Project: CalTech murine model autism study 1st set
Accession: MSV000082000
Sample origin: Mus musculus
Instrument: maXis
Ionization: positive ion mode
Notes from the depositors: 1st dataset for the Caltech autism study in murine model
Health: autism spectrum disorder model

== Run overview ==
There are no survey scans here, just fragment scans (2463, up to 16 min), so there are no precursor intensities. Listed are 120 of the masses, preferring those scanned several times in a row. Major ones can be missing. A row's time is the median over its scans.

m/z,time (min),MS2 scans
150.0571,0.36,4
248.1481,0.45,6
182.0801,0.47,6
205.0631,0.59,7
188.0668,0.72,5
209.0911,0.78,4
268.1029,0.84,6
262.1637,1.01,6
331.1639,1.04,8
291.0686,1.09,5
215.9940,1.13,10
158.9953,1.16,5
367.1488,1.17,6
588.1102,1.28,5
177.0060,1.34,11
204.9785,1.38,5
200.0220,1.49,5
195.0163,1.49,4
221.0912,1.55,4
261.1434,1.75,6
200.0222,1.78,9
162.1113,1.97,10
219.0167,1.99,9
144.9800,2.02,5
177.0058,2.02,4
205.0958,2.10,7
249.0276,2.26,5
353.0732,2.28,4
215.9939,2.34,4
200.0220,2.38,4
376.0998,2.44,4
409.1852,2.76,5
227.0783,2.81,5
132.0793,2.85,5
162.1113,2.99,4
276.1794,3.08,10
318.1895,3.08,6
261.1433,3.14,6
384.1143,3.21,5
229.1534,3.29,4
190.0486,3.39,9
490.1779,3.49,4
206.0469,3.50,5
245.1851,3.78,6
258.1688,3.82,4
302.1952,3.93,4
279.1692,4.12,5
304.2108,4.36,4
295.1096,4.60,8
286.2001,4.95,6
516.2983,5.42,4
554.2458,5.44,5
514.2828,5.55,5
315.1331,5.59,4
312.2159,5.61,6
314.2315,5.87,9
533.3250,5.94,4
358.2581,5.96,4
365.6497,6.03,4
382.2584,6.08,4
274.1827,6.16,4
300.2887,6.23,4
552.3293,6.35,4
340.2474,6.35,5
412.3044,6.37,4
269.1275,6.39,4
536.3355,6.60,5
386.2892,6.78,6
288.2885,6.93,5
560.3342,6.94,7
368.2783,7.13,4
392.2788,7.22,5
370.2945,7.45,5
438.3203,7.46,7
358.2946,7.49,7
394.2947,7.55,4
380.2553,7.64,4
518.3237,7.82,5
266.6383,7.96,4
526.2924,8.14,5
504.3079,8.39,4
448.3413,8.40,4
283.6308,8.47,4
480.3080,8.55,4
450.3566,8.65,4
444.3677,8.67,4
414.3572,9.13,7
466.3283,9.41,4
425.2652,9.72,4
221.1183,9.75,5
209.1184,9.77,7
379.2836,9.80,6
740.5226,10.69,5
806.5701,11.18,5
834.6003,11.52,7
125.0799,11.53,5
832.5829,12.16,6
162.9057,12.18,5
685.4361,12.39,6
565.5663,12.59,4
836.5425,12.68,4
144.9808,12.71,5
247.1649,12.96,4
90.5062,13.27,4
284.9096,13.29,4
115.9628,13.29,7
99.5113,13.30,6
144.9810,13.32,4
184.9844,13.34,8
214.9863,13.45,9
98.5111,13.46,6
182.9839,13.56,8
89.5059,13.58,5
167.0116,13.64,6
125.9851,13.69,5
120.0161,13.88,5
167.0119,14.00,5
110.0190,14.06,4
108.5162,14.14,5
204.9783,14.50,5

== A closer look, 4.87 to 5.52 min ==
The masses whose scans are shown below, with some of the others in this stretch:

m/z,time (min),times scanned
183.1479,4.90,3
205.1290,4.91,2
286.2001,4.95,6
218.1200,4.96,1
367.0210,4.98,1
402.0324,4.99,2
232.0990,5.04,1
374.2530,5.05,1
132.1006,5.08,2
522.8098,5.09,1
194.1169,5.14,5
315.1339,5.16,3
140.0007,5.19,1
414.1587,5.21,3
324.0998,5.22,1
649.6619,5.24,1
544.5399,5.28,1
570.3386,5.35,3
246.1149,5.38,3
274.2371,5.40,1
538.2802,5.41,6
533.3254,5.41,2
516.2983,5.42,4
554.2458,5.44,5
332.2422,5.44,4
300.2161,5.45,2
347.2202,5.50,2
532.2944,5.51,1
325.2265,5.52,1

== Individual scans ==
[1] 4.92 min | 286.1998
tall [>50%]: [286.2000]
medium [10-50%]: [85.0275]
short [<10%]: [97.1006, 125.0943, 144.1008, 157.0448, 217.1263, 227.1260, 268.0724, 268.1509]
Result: Ion formula C15H28NO4+; adduct and structure open. Class: Fatty Acyls.
Peaks:
  286.2000: C15H28NO4+ (precursor)
  227.1260: C12H19O4+ (C3H9N lost)
  144.1008: C7H14NO2+
  125.0943: C8H13O+
  85.0275: C4H5O2+

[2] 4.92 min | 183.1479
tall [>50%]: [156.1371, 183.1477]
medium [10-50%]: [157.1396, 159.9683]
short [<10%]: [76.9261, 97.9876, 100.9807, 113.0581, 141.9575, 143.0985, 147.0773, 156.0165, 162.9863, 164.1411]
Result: Likely formula C10H18N2O ([M+H]+, ion C10H19N2O+). A better scan would help confirm this.
Peaks:
  183.1477: C10H19N2O+ (precursor)
  156.1371: C9H18NO+ (HCN lost)

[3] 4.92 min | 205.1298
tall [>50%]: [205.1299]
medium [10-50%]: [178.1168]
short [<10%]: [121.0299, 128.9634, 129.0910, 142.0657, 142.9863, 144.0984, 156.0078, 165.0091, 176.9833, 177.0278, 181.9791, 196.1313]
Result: Appears at about the same time as scan 2, and together they fit one molecule, C10H18N2O, as [M+H]+ there and [M+Na]+ here. The ion is then C10H18N2NaO+.

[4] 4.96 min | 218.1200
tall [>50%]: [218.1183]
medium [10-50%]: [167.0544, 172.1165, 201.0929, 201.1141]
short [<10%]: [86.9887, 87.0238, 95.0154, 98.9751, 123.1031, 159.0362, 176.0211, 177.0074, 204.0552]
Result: Tentative composition C10H20NO2S+. A better scan would help confirm this.

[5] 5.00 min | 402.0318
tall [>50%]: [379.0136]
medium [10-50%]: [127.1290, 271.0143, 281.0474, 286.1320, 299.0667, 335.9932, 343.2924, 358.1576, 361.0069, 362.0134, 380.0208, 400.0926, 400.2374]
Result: Unknown.

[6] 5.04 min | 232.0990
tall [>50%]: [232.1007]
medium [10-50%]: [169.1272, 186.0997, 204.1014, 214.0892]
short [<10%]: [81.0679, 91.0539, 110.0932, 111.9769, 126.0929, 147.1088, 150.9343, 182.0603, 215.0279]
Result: Losses from the precursor: H2O to 214.0892.

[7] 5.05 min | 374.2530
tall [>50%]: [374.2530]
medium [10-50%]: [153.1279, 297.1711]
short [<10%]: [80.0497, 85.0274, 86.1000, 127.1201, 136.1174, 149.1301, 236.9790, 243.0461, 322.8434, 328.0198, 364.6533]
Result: Low-mass fragments fit 80.0497 C5H6N+.

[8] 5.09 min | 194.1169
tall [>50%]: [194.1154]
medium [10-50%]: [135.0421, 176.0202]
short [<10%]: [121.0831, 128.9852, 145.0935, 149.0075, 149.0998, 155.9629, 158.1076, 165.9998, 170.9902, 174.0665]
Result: Tentative composition C11H16NO2+.

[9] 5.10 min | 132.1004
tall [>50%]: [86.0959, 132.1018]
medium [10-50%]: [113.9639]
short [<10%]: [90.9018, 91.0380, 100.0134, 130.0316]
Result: [M+H]+ of C6H13NO2; a weak lead is Leucine, CC(C)CC(N)C(=O)O or something close to it. Class: Carboxylic acids and derivatives. A better scan would help confirm this.
Peaks:
  132.1018: C6H14NO2+ (precursor)
  86.0959: C5H12N+ (CH2O2 lost)

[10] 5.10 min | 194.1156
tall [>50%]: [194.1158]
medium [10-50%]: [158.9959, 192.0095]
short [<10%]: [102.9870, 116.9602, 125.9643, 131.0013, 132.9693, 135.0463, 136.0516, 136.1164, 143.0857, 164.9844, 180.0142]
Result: Ion formula C11H16NO2+; adduct and structure open. A better scan would help confirm this.

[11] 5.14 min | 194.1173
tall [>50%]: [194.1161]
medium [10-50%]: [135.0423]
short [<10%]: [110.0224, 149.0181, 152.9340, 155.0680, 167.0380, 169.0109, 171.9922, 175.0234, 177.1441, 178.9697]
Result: Likely formula C11H15NO2 ([M+H]+, ion C11H16NO2+).

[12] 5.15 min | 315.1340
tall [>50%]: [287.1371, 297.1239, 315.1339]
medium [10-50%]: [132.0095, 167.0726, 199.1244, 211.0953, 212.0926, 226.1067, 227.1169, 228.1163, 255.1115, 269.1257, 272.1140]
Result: Tentative composition C17H19N2O4+.
Peaks:
  315.1339: C17H19N2O4+ (precursor)
  287.1371: C16H19N2O3+ (CO lost)
  269.1257: C16H17N2O2+ (CH2O2 lost)
  255.1115: C15H15N2O2+ (C2H4O2 lost)
  227.1169: C14H15N2O+ (C3H4O3 lost)
  226.1067: C11H16NO4+ (C6H3N lost)
  211.0953: C11H15O4+

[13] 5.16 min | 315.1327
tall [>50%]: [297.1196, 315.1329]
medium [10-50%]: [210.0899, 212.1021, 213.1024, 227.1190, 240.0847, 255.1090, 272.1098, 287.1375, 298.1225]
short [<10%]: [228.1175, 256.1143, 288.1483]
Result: Likely formula C17H18N2O4 ([M+H]+, ion C17H19N2O4+).

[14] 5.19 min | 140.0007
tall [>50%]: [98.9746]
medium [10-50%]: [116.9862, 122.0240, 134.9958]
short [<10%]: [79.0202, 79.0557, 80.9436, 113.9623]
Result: Likely inorganic or metal-containing ion.

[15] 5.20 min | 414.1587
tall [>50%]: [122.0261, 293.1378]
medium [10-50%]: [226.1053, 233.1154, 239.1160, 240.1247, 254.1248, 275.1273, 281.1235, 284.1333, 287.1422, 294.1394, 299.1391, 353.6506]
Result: No confident match or formula.

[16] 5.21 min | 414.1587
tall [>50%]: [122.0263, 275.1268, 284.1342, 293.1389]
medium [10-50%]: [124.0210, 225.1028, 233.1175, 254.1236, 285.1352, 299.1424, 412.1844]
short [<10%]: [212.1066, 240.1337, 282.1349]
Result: Unknown.

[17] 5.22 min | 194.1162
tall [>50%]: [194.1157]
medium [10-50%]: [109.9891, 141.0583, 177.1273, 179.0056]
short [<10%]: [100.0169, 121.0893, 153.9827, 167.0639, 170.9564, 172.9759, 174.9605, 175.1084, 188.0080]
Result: Tentative composition C11H16NO2+. A better scan would help confirm this.

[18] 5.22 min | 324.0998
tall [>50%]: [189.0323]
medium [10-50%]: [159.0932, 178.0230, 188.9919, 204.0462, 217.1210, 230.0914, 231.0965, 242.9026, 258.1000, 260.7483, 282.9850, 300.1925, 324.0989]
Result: Tentative formulas, best first: C14H18N3O4S+ 0.22.

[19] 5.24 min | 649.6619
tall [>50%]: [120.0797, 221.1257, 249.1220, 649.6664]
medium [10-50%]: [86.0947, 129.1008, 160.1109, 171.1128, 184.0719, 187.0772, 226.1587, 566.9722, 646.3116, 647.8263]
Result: Low-mass fragments fit 160.1109 C11H14N+, 86.0947 C5H12N+.

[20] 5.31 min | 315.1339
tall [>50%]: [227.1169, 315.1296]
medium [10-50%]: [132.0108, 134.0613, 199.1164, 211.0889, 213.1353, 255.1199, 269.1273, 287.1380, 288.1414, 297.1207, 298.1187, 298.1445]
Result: Tentative composition C17H19N2O4+.
Peaks:
  315.1296: C17H19N2O4+ (precursor)
  297.1207: C17H17N2O3+ (H2O lost)
  287.1380: C16H19N2O3+ (CO lost)
  269.1273: C16H17N2O2+ (CH2O2 lost)
  227.1169: C14H15N2O+ (C3H4O3 lost)
  213.1353: C14H17N2+

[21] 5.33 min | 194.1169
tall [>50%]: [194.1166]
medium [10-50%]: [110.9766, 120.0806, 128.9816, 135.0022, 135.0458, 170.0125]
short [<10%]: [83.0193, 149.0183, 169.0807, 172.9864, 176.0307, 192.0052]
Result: Tentative composition C11H16NO2+. A better scan would help confirm this.

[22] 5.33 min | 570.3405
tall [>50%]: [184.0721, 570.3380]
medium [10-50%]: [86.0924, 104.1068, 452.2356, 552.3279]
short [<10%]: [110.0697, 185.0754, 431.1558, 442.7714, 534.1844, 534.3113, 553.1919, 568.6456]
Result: Losses from the precursor: H2O to 552.3279. Low-mass fragments fit 104.1068 C5H14NO+. Possible markers: 104.1068 (choline).

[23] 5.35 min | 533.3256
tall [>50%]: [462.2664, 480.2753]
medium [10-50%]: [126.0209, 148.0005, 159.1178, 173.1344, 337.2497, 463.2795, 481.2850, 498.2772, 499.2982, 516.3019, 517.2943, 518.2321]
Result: [M+NH4]+ of C26H45NO7S; a weak lead is Taurocholic acid, CC(CCC(=O)NCCS(=O)(=O)O)C1CCC2C3C(O)CC4CC(O)CCC4(C)C3CC(O)C12C or something close to it. Class: Steroids and steroid derivatives.
Peaks:
  517.2943: C25H45N2O7S+ (CH4 lost)
  480.2753: C26H42NO5S+ (2 H2O + NH3 lost)
  463.2795: C22H43N2O6S+ (C4H6O lost)
  462.2664: C26H40NO4S+
  173.1344: C10H21S+
  159.1178: C9H19S+
  126.0209: C2H8NO3S+

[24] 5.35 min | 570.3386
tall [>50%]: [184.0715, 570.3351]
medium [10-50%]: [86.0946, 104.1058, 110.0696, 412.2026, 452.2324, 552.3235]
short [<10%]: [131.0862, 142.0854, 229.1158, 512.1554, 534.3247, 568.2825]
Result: Losses from the precursor: H2O to 552.3235. Low-mass fragments fit 104.1058 C5H14NO+, 86.0946 C5H12N+. Possible markers: 104.1058 (choline).

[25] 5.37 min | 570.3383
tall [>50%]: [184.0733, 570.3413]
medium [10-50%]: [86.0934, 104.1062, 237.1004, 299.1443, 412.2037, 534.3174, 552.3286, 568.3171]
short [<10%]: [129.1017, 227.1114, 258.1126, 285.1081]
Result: Losses from the precursor: H2O to 552.3286, 2 H2O to 534.3174. Low-mass fragments fit 104.1062 C5H14NO+. Possible markers: 104.1062 (choline).

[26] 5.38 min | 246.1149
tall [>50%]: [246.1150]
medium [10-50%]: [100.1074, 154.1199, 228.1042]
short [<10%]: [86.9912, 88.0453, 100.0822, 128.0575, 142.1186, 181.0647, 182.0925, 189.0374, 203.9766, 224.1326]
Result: Tentative composition C11H20NO3S+.

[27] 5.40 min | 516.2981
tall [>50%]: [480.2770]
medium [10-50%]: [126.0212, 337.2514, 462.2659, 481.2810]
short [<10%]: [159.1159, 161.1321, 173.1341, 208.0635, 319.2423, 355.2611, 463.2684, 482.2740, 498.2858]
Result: Comes out with scan 23, and together they fit one molecule, C26H45NO7S, as [M+NH4]+ there and [M+H]+ here. From this scan alone: Level 3: C26H45NO7S | [M+H]+ | taurohyocholic acid or isomer | CC(CCC(=O)NCCS(=O)(=O)O)C1CCC2C3C(O)C(O)C4CC(O)CCC4(C)C3CCC12C. (Lipids and lipid-like molecules / Steroids and steroid derivatives).
Peaks:
  498.2858: C26H44NO6S+ (H2O lost)
  480.2770: C26H42NO5S+ (2 H2O lost)
  462.2659: C26H40NO4S+ (3 H2O lost)
  126.0212: C2H8NO3S+

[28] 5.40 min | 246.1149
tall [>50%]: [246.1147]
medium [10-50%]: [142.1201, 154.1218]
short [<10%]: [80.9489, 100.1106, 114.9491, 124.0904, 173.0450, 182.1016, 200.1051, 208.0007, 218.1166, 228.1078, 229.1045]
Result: Tentative composition C11H20NO3S+.

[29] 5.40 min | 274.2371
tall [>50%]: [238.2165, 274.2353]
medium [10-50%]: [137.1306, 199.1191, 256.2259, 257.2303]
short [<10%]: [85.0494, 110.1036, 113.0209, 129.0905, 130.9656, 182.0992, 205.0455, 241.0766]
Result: Tentative composition C15H32NO3+.
Peaks:
  274.2353: C15H32NO3+ (precursor)
  256.2259: C15H30NO2+ (H2O lost)
  238.2165: C15H28NO+ (2 H2O lost)
  137.1306: C10H17+
  129.0905: C7H13O2+

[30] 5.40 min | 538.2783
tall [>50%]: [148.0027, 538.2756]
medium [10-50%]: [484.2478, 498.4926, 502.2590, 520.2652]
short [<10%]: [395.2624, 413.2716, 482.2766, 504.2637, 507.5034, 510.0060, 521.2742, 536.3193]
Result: Appears at about the same time as scan 23, and the two masses fit one molecule, C26H45NO7S, as [M+NH4]+ there and [M+Na]+ here. The ion is then C26H45NNaO7S+.
Peaks:
  538.2756: C26H45NNaO7S+ (precursor)
  520.2652: C26H43NNaO6S+ (H2O lost)

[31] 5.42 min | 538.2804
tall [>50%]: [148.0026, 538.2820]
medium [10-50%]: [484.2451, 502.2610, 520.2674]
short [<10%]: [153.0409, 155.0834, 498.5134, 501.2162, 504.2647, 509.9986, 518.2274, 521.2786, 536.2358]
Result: Comes out with scan 23, and together they fit one molecule, C26H45NO7S, as [M+NH4]+ there and [M+Na]+ here. That would make the ion C26H45NNaO7S+.
Structure candidates for C26H45NO7S [M+Na]+, most likely first:
  taurohyocholic acid, CC(CCC(=O)NCCS(=O)(=O)O)C1CCC2C3C(O)C(O)C4CC(O)CCC4(C)C3CCC12C: 7%
  CC(CCC(=O)NCCS(=O)(=O)O)C1CCC2C3(O)CCC4CC(O)CCC4(C)C3CC(O)C12C: 6%
  CC(CCC(=O)NCCS(=O)(=O)O)C1CCC2C3C(O)CC4CC(O)CCC4(C)C3(O)CCC12C: 4%
  other: 83%
Peaks:
  538.2820: C26H45NNaO7S+ (precursor)
  520.2674: C26H43NNaO6S+ (H2O lost)

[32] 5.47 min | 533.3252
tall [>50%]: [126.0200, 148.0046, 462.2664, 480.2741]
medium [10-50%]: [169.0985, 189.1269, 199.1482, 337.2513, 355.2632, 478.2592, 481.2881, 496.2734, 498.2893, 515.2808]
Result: [M+NH4]+ of C26H45NO7S; a weak lead is Taurocholic acid, CC(CCC(=O)NCCS(=O)(=O)O)C1CCC2C3C(O)CC4CC(O)CCC4(C)C3CC(O)C12C or something close to it. Class: Steroids and steroid derivatives.
Peaks:
  481.2881: C22H45N2O7S+ (C4H4 lost)
  480.2741: C26H42NO5S+ (2 H2O + NH3 lost)
  462.2664: C26H40NO4S+
  189.1269: C13H17O+
  169.0985: C13H13+
  148.0046: C4H6NO3S+
  126.0200: C2H8NO3S+

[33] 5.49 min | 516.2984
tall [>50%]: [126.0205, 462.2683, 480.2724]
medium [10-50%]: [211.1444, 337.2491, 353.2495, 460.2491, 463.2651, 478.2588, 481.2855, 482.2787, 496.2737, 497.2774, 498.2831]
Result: Elutes with scan 23, and the two masses fit one molecule, C26H45NO7S, as [M+NH4]+ there and [M+H]+ here. Without that clue: [M+H]+ of C26H45NO7S; probably taurohyocholic acid, CC(CCC(=O)NCCS(=O)(=O)O)C1CCC2C3C(O)C(O)C4CC(O)CCC4(C)C3CCC12C or a near isomer. Class: Steroids and steroid derivatives.
Structure candidates for C26H45NO7S [M+H]+, most likely first:
  taurohyocholic acid, CC(CCC(=O)NCCS(=O)(=O)O)C1CCC2C3C(O)C(O)C4CC(O)CCC4(C)C3CCC12C: 16%
  CC(CCC(=O)NCCS(=O)(=O)O)C1CCC2C3CC(O)C4CC(O)CCC4(C)C3CC(O)C12C: 5%
  CC(CCC(=O)NCCS(=O)(=O)O)C1CCC2C3(O)CCC4CC(O)CCC4(C)C3CC(O)C12C: 3%
  other: 76%
Peaks:
  498.2831: C26H44NO6S+ (H2O lost)
  480.2724: C26H42NO5S+ (2 H2O lost)
  463.2651: C23H43O7S+ (C3H3N lost)
  337.2491: C24H33O+
  126.0205: C2H8NO3S+

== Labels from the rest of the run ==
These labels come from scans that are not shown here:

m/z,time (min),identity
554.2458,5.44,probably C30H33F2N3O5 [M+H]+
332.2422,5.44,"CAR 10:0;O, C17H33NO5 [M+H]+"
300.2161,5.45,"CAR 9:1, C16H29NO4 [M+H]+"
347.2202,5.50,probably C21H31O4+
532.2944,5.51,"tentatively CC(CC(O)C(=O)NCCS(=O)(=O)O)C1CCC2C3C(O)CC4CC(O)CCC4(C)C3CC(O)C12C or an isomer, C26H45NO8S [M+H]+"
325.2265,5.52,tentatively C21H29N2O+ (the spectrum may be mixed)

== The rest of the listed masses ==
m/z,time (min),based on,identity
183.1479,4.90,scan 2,probably C10H18N2O [M+H]+
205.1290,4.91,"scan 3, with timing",probably [M+Na]+ of the molecule that gives 183.1479 (C10H18N2O)
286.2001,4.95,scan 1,C15H28NO4+
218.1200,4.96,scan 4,tentatively C10H20NO2S+
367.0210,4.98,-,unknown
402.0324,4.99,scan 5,unknown
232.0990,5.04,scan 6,unknown
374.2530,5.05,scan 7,unknown
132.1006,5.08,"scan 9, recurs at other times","tentatively Leucine or an isomer, C6H13NO2 [M+H]+ (perhaps background, or a peak's tail)"
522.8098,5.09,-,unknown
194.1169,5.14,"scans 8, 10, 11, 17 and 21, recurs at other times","probably C11H15NO2 [M+H]+ (perhaps background, or a peak's tail)"
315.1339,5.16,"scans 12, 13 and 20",probably C17H18N2O4 [M+H]+
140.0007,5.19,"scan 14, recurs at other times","probably an inorganic or metal-containing ion (perhaps background, or a peak's tail)"
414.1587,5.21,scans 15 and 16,unknown
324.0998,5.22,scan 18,unknown
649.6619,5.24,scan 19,unknown
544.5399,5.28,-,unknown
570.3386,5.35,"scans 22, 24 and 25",unknown
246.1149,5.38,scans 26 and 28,tentatively C11H20NO3S+
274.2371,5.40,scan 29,tentatively C15H32NO3+
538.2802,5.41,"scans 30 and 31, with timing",probably [M+Na]+ of the molecule that gives 516.2983 (likely taurohyocholic acid or an isomer)
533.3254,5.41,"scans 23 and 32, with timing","tentatively Taurocholic acid or an isomer, C26H45NO7S [M+NH4]+, though it may just be [M+NH4]+ of the molecule that gives 516.2983 (likely taurohyocholic acid or an isomer)"
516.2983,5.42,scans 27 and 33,"likely taurohyocholic acid or an isomer, C26H45NO7S [M+H]+"

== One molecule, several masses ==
- At 4.90 min, 2 masses probably come from one molecule, C10H18N2O: 183.1479 [M+H]+ and 205.1290 [M+Na]+.
- At 5.42 min, 2 masses probably come from one molecule, likely taurohyocholic acid or an isomer (C26H45NO7S): 516.2983 [M+H]+ and 538.2802 [M+Na]+.